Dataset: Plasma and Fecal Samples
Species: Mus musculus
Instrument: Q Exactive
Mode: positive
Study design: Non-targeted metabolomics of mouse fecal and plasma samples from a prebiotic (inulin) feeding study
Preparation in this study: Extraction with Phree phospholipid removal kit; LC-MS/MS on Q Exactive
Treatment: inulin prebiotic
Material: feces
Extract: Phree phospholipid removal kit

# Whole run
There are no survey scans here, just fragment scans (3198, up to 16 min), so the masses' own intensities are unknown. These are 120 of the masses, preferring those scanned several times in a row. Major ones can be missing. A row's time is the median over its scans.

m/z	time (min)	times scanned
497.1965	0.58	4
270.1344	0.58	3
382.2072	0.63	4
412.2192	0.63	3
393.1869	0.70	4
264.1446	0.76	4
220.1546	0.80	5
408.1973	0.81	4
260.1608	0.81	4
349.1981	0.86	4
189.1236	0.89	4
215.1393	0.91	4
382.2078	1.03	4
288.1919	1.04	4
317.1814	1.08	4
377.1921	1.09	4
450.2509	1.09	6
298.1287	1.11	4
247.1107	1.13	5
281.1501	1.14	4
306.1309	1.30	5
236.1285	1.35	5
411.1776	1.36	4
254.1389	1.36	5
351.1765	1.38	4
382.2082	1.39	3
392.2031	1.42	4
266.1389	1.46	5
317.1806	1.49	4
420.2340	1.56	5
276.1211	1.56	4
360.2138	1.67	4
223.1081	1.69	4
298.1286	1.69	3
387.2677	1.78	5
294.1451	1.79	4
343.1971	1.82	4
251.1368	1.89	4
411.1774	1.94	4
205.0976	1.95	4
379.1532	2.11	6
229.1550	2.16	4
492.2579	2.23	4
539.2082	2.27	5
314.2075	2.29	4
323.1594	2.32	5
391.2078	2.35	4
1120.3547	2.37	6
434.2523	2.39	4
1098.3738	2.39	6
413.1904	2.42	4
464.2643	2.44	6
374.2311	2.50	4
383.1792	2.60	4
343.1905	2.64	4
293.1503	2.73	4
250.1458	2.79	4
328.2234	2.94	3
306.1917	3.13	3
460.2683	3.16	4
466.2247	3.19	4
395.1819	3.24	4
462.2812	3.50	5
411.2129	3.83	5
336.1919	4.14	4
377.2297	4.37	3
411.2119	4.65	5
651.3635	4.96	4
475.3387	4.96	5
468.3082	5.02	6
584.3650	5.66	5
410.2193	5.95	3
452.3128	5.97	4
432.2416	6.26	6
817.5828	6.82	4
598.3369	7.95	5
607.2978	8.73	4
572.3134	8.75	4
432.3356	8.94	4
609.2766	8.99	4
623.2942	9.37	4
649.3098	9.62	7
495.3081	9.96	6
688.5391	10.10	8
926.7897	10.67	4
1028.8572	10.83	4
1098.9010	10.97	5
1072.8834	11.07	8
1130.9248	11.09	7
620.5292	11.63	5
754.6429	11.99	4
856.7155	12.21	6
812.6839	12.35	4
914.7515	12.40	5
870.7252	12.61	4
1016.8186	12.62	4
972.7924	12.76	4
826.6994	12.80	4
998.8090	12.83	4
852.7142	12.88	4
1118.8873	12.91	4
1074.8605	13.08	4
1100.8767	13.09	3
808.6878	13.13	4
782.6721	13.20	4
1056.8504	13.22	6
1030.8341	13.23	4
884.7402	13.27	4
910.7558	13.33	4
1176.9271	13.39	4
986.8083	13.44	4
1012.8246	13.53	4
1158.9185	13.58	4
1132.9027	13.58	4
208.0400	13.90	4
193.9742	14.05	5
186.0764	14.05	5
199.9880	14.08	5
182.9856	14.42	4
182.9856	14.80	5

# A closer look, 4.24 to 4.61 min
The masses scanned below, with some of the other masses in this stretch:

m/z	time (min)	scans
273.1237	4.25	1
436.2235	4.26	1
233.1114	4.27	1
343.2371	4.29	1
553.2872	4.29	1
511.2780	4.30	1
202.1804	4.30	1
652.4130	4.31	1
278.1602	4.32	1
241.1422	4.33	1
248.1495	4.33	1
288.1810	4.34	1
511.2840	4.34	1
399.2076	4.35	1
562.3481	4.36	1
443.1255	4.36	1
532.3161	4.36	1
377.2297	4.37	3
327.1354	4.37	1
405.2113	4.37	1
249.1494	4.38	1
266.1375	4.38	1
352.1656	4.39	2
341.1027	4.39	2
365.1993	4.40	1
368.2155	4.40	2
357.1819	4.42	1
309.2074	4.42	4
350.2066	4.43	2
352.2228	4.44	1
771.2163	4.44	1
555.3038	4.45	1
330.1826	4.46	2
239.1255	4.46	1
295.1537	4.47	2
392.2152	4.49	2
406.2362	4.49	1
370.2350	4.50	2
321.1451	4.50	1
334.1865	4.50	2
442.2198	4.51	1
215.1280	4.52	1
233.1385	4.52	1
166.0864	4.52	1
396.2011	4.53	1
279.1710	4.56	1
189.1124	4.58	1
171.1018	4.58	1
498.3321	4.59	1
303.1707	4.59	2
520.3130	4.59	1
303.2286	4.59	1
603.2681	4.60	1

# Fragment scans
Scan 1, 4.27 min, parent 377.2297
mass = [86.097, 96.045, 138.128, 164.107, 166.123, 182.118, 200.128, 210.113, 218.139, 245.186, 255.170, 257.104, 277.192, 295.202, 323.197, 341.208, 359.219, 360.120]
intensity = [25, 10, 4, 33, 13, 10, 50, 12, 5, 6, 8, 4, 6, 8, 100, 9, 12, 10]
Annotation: C17H33N2O7+; most likely C17H32N2O7 as [M+H]+. No structure assigned.
Assigned peaks:
359.219 = C17H31N2O6+
341.208 = C17H29N2O5+
323.197 = C17H27N2O4+
295.202 = C16H27N2O3+
277.192 = C16H25N2O2+
255.170 = C13H23N2O3+
245.186 = C12H25N2O3+
218.139 = C10H20NO4+
200.128 = C10H18NO3+
182.118 = C10H16NO2+
166.123 = C10H16NO+
164.107 = C10H14NO+
96.045 = C5H6NO+
86.097 = C5H12N+

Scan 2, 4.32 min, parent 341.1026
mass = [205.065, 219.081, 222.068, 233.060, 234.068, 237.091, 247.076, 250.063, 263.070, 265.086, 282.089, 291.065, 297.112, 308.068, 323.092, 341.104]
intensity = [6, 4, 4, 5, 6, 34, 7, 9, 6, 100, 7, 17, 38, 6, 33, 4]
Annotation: C19H17O6+; most likely C19H16O6 as [M+H]+. No structure assigned.
Assigned peaks:
341.104 = precursor
323.092 = C19H15O5+
297.112 = C18H17O4+
291.065 = C18H11O4+
265.086 = C17H13O3+
263.070 = C17H11O3+
247.076 = C17H11O2+
237.091 = C16H13O2+
233.060 = C16H9O2+
219.081 = C16H11O+
205.065 = C15H9O+

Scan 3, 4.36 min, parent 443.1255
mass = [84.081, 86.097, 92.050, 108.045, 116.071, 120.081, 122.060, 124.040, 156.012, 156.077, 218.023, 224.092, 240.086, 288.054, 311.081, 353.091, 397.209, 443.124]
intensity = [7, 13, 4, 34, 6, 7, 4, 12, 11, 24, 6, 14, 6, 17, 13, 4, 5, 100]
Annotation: Low-mass fragments fit 156.077 C6H10N3O2+, 124.040 C6H6NO2+, 122.060 C7H8NO+, 120.081 C8H10N+, 116.071 C5H10NO2+, 108.045 C6H6NO+, 92.050 C6H6N+, 86.097 C5H12N+, 84.081 C5H10N+. Often a marker: 120.081 (phenylalanine immonium), 86.097 (leucine or isoleucine immonium), 84.081 (lysine or pipecolate immonium); isomers are possible.

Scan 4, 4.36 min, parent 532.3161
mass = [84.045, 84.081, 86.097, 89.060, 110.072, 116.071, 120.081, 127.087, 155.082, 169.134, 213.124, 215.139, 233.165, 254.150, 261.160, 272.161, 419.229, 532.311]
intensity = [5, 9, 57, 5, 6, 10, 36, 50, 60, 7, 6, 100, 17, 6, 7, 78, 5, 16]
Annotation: Low-mass fragments fit 169.134 C9H17N2O+, 155.082 C7H11N2O2+, 127.087 C6H11N2O+, 120.081 C8H10N+, 116.071 C5H10NO2+, 89.060 C4H9O2+, 86.097 C5H12N+, 84.081 C5H10N+, 84.045 C4H6NO+. Often a marker: 120.081 (phenylalanine immonium), 86.097 (leucine or isoleucine immonium); isomers are possible.

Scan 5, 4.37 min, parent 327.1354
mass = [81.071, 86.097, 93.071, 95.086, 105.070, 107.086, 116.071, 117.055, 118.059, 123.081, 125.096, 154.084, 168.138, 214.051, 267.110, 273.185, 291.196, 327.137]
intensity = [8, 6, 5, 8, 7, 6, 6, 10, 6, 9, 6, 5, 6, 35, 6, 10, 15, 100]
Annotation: Low-mass fragments fit 125.096 C8H13O+, 123.081 C8H11O+, 117.055 C5H9O3+, 116.071 C5H10NO2+, 107.086 C8H11+, 105.070 C8H9+, 95.086 C7H11+, 93.071 C7H9+, 86.097 C5H12N+, 81.071 C6H9+. Often a marker: 86.097 (leucine or isoleucine immonium); isomers are possible.

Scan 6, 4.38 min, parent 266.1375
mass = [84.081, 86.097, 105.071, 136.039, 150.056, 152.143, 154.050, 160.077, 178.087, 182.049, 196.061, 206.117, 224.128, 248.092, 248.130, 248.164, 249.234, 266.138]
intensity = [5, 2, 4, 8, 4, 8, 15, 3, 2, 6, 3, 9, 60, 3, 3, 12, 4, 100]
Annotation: Ion formula probably C12H21NNaO4+. A better scan would help confirm this.
Assigned peaks:
266.138 = precursor
224.128 = C12H18NO3+
206.117 = C12H16NO2+
160.077 = C10H10NO+
154.050 = C7H8NO3+
152.143 = C10H18N+
136.039 = C7H6NO2+
105.071 = C8H9+
84.081 = C5H10N+

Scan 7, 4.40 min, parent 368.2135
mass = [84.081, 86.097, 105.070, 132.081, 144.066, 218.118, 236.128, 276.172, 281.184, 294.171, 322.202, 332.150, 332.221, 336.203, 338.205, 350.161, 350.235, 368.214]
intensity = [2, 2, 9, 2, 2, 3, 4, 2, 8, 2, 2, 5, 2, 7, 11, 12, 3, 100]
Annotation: Low-mass fragments fit 144.066 C6H10NO3+, 132.081 C9H10N+, 105.070 C8H9+, 86.097 C5H12N+, 84.081 C5H10N+. Often a marker: 86.097 (leucine or isoleucine immonium), 84.081 (lysine or pipecolate immonium); isomers are possible.

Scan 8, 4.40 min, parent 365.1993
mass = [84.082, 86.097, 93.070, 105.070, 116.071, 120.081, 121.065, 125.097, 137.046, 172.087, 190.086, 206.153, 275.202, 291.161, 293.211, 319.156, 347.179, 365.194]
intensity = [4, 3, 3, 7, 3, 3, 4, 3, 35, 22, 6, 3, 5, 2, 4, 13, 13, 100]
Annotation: Low-mass fragments fit 172.087 C10H10N3+, 137.046 C5H5N4O+, 125.097 C8H13O+, 121.065 C8H9O+, 120.081 C8H10N+, 116.071 C5H10NO2+, 105.070 C8H9+, 93.070 C7H9+, 86.097 C5H12N+, 84.082 C5H10N+.

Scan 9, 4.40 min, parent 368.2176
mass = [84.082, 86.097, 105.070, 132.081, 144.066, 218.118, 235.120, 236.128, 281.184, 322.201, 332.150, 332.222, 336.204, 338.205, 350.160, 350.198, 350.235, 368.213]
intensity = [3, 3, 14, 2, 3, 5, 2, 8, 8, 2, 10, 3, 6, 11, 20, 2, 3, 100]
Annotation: Low-mass fragments fit 144.066 C6H10NO3+, 132.081 C9H10N+, 105.070 C8H9+, 86.097 C5H12N+, 84.082 C5H10N+.

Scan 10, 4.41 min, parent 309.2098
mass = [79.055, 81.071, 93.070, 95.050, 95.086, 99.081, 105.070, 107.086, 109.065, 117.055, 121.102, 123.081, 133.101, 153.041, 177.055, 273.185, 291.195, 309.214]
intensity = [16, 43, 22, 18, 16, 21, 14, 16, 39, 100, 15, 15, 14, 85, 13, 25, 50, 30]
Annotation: Low-mass fragments fit 133.101 C10H13+, 121.102 C9H13+, 109.065 C7H9O+, 107.086 C8H11+, 105.070 C8H9+, 99.081 C6H11O+, 95.086 C7H11+, 95.050 C6H7O+, 93.070 C7H9+, 81.071 C6H9+, 79.055 C6H7+.

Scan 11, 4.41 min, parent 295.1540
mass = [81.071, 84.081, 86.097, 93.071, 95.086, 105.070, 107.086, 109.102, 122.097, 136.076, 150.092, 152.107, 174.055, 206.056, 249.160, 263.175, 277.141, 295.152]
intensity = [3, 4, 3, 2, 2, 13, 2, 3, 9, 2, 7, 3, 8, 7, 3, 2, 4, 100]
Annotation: Low-mass fragments fit 150.092 C9H12NO+, 136.076 C8H10NO+, 122.097 C8H12N+, 109.102 C8H13+, 107.086 C8H11+, 105.070 C8H9+, 95.086 C7H11+, 93.071 C7H9+, 86.097 C5H12N+, 84.081 C5H10N+, 81.071 C6H9+. Often a marker: 136.076 (tyrosine immonium), 86.097 (leucine or isoleucine immonium), 84.081 (lysine or pipecolate immonium); isomers are possible.

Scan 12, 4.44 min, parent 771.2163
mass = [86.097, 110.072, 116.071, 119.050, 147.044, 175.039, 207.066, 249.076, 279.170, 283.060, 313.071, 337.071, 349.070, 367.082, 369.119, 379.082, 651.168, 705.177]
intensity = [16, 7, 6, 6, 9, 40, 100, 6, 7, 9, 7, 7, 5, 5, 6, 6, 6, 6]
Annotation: Low-mass fragments fit 116.071 C5H10NO2+, 86.097 C5H12N+. Often a marker: 86.097 (leucine or isoleucine immonium); isomers are possible.

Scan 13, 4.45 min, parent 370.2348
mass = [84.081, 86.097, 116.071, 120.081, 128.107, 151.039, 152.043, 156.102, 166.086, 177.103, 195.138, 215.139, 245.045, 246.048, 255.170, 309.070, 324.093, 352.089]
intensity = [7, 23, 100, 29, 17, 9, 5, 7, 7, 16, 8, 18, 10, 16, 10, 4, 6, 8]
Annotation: C18H32N3O5+; most likely C18H31N3O5 as [M+H]+. No structure assigned. Another ion of the same compound would help confirm this.
Assigned peaks:
255.170 = C13H23N2O3+
215.139 = C10H19N2O3+
195.138 = C12H19O2+
177.103 = C10H13N2O+
166.086 = C9H12NO2+
156.102 = C8H14NO2+
151.039 = C8H7O3+
128.107 = C7H14NO+
120.081 = C8H10N+
116.071 = C5H10NO2+
86.097 = C5H12N+
84.081 = C5H10N+

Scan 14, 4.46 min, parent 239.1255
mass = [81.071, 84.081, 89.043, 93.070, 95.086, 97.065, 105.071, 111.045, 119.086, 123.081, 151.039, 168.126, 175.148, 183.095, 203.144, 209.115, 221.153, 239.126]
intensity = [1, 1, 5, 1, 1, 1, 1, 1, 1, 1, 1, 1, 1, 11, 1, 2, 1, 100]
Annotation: Ion formula probably C11H20NaO4+. A better scan would help confirm this.

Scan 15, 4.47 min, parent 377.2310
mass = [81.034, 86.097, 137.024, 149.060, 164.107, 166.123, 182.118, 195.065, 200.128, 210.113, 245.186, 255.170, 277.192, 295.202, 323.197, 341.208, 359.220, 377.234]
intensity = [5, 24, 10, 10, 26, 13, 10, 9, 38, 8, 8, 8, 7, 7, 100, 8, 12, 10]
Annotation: Neutral losses: H2O to 359.220. Low-mass fragments fit 166.123 C10H16NO+, 164.107 C10H14NO+, 86.097 C5H12N+, 81.034 C5H5O+. Often a marker: 86.097 (leucine or isoleucine immonium); isomers are possible.

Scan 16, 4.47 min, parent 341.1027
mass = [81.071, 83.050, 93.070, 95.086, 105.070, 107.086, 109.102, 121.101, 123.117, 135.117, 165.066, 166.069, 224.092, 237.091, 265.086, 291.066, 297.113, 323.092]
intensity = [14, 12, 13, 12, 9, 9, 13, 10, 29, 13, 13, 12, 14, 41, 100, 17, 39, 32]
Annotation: C19H17O6+; most likely C19H16O6 as [M+H]+. No structure assigned.
Assigned peaks:
323.092 = C19H15O5+
297.113 = C18H17O4+
291.066 = C18H11O4+
265.086 = C17H13O3+
237.091 = C16H13O2+
107.086 = C8H11+
105.070 = C8H9+
95.086 = C7H11+
93.070 = C7H9+
83.050 = C5H7O+
81.071 = C6H9+

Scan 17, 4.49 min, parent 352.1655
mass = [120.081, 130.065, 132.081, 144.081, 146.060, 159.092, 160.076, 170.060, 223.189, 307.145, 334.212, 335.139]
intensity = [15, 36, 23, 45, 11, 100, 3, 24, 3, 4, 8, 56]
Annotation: C20H21N3O3, seen as [M+H]+. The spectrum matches Trp-Phe, NC(Cc1c[nH]c2ccccc12)C(=O)NC(Cc1ccccc1)C(=O)O (MSI level 2).
Assigned peaks:
335.139 = C20H19N2O3+
307.145 = C19H19N2O2+
170.060 = C11H8NO+
160.076 = C10H10NO+
159.092 = C10H11N2+ tryptophan immonium
146.060 = C9H8NO+
144.081 = C10H10N+
132.081 = C9H10N+ (piece *Cc1c[nH]c2ccccc12)
130.065 = C9H8N+ indolylmethyl (quinolinium)
120.081 = C8H10N+ phenylalanine immonium

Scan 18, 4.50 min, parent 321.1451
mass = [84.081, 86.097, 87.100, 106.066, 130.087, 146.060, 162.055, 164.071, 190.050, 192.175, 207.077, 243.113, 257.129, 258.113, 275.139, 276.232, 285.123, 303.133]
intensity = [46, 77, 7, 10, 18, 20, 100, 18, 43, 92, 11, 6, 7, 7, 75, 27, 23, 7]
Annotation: C16H21N2O5+; most likely C16H20N2O5 as [M+H]+. No structure assigned. A better scan would help confirm this.
Assigned peaks:
285.123 = C16H17N2O3+
275.139 = C15H19N2O3+
258.113 = C15H16NO3+
257.129 = C15H17N2O2+
243.113 = C14H15N2O2+
207.077 = C10H11N2O3+
190.050 = C10H8NO3+
164.071 = C9H10NO2+
162.055 = C9H8NO2+
146.060 = C9H8NO+
130.087 = C6H12NO2+
106.066 = C7H8N+
86.097 = C5H12N+
84.081 = C5H10N+

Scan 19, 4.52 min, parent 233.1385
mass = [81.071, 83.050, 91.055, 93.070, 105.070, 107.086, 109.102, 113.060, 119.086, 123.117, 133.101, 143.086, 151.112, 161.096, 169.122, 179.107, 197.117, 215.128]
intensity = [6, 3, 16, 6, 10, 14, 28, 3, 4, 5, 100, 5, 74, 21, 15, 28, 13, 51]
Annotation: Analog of Hydroxysebacic acid (O=C(O)CCCCCCC(O)CC(=O)O); mass difference +14.0157, +CH2. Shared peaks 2, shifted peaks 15. Ion C11H21O5+, neutral C11H20O5. Most simply one more CH2 (methylated form or homolog), position undetermined. The scaffold is a hypothesis.
Assigned peaks:
215.128 = C11H19O4+
197.117 = C11H17O3+
179.107 = C11H15O2+
169.122 = C10H17O2+
161.096 = C11H13O+
151.112 = C10H15O+
133.101 = C10H13+
123.117 = C9H15+
119.086 = C9H11+
113.060 = C6H9O2+
109.102 = C8H13+
107.086 = C8H11+
105.070 = C8H9+
93.070 = C7H9+
91.055 = C7H7+
83.050 = C5H7O+
81.071 = C6H9+

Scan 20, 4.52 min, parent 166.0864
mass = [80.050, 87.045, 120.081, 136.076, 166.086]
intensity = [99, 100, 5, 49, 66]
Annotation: Composition C9H12NO2+; not identified further.
Assigned peaks:
166.086 = precursor
136.076 = C8H10NO+
120.081 = C8H10N+
87.045 = C4H7O2+
80.050 = C5H6N+

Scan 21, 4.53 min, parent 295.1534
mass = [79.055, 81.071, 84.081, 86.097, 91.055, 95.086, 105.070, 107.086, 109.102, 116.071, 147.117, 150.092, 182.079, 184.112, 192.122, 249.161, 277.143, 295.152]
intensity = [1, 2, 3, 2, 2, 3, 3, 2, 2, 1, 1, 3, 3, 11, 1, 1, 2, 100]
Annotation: Neutral losses: H2O to 277.143. Low-mass fragments fit 150.092 C9H12NO+, 147.117 C11H15+, 116.071 C5H10NO2+, 109.102 C8H13+, 107.086 C8H11+, 105.070 C8H9+, 95.086 C7H11+, 91.055 C7H7+, 86.097 C5H12N+, 84.081 C5H10N+, 81.071 C6H9+, 79.055 C6H7+. Often a marker: 91.055 (benzyl or tropylium), 86.097 (leucine or isoleucine immonium), 84.081 (lysine or pipecolate immonium); isomers are possible.

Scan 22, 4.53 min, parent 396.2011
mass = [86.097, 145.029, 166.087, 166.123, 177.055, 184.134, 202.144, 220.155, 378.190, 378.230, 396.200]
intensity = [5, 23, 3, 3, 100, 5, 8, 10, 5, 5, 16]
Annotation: C20H30NO7+; most likely C20H29NO7 as [M+H]+. No structure assigned.
Assigned peaks:
396.200 = precursor
220.155 = C10H22NO4+
202.144 = C10H20NO3+
184.134 = C10H18NO2+
177.055 = C10H9O3+
145.029 = C9H5O2+
86.097 = C5H12N+

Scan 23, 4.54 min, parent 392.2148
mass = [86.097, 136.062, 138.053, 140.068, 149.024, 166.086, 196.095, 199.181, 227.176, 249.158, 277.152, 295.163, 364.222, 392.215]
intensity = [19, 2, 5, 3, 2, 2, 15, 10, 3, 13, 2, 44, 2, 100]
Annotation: C18H31N3NaO5+; most likely C18H31N3O5 as [M+Na]+. No structure assigned. Class: Carboxylic acids and derivatives.
Assigned peaks:
392.215 = precursor
295.163 = C13H24N2NaO4+
277.152 = C13H22N2NaO3+
249.158 = C12H22N2NaO2+
227.176 = C12H23N2O2+
199.181 = C11H23N2O+
196.095 = C8H15NNaO3+
140.068 = C5H11NNaO2+
138.053 = C5H9NNaO2+
86.097 = C5H12N+

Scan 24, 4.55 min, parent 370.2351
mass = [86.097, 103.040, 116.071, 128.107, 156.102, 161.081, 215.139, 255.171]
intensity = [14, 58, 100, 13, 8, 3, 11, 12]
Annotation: C18H32N3O5+; most likely C18H31N3O5 as [M+H]+. No structure assigned. Another ion of the same compound would help confirm this.
Assigned peaks:
255.171 = C13H23N2O3+
215.139 = C10H19N2O3+
156.102 = C8H14NO2+
128.107 = C7H14NO+
116.071 = C5H10NO2+
103.040 = C4H7O3+
86.097 = C5H12N+

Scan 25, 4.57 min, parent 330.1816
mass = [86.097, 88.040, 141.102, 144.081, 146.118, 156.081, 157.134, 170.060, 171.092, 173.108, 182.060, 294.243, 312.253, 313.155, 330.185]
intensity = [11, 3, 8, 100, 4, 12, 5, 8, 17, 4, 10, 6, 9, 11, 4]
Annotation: C18H24N3O3+; most likely C18H23N3O3 as [M+H]+. No structure assigned.
Chance of each structure for C18H23N3O3 [M+H]+:
10% CC(C)CC(NC(=O)C1Cc2c([nH]c3ccccc23)CN1)C(=O)O (in silico)
3% CCC(C)C(NC(=O)C1Cc2c([nH]c3ccccc23)CN1)C(=O)O (in silico)
87% something else
Assigned peaks:
330.185 = precursor
313.155 = C18H21N2O3+
182.060 = C12H8NO+
173.108 = C11H13N2+
171.092 = C11H11N2+
170.060 = C11H8NO+
157.134 = C8H17N2O+
156.081 = C11H10N+
146.118 = C7H16NO2+
144.081 = C10H10N+
141.102 = C7H13N2O+
86.097 = C5H12N+

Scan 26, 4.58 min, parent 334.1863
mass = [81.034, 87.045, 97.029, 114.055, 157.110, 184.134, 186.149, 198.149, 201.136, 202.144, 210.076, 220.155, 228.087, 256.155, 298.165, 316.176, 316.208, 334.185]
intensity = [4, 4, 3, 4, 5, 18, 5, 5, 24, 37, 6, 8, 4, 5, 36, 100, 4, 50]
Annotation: C15H28NO7+ fits the precursor's mass; [M+H]+ of C15H27NO7. Structure not assigned.
Assigned peaks:
334.185 = precursor
316.176 = C15H26NO6+
298.165 = C15H24NO5+
256.155 = C13H22NO4+
220.155 = C10H22NO4+
202.144 = C10H20NO3+
198.149 = C11H20NO2+
186.149 = C10H20NO2+
184.134 = C10H18NO2+
87.045 = C4H7O2+

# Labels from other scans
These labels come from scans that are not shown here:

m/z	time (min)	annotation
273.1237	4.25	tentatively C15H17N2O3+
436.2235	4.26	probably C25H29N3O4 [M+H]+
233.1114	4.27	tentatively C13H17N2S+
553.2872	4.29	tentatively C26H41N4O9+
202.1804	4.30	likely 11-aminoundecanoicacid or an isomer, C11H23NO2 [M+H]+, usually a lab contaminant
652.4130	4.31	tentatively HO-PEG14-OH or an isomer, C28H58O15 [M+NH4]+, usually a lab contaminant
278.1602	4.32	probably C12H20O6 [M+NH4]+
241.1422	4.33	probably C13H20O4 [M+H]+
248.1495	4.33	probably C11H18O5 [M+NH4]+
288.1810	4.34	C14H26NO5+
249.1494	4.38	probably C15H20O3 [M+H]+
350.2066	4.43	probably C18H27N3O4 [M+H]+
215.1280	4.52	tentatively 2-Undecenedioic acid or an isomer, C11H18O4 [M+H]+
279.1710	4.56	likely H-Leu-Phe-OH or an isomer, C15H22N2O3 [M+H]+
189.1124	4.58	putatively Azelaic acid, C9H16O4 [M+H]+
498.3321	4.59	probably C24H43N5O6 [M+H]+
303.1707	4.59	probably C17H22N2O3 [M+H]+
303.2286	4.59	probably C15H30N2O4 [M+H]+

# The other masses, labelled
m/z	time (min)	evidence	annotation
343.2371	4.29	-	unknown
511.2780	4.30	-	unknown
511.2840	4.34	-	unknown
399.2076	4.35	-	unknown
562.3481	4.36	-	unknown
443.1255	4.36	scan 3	unknown
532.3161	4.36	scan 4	unknown
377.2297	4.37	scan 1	probably C17H32N2O7 [M+H]+
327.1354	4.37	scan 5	unknown
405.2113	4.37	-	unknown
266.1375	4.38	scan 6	tentatively C12H21NNaO4+
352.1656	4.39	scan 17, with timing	putatively Trp-Phe, C20H21N3O3 [M+H]+, though it may just be [M+Na]+ of the molecule that gives 330.1826 (C18H23N3O3)
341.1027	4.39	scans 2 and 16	probably C19H16O6 [M+H]+
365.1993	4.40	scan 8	unknown
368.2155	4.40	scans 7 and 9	unknown
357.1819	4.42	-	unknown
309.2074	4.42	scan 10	unknown
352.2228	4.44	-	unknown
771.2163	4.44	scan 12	unknown
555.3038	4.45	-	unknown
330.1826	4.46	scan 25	probably C18H23N3O3 [M+H]+
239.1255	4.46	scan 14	tentatively C11H20NaO4+
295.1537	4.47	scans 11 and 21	unknown
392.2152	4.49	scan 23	probably C18H31N3O5 [M+Na]+
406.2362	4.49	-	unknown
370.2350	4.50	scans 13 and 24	probably C18H31N3O5 [M+H]+
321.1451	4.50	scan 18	probably C16H20N2O5 [M+H]+
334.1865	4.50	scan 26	probably C15H27NO7 [M+H]+
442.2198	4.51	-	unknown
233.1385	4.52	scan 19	C11H21O5+
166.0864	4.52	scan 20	C9H12NO2+
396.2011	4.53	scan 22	probably C20H29NO7 [M+H]+
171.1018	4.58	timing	probably [M+H-H2O]+ of the molecule that gives 189.1124 (putatively Azelaic acid)
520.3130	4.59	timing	probably [M+Na]+ of the molecule that gives 498.3321 (C24H43N5O6)
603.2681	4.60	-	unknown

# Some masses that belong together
- At 4.58 min, 2 masses probably come from one molecule, putatively Azelaic acid (C9H16O4): 189.1124 [M+H]+ and 171.1018 [M+H-H2O]+.
- At 4.59 min, 2 masses probably come from one molecule, C24H43N5O6: 498.3321 [M+H]+ and 520.3130 [M+Na]+.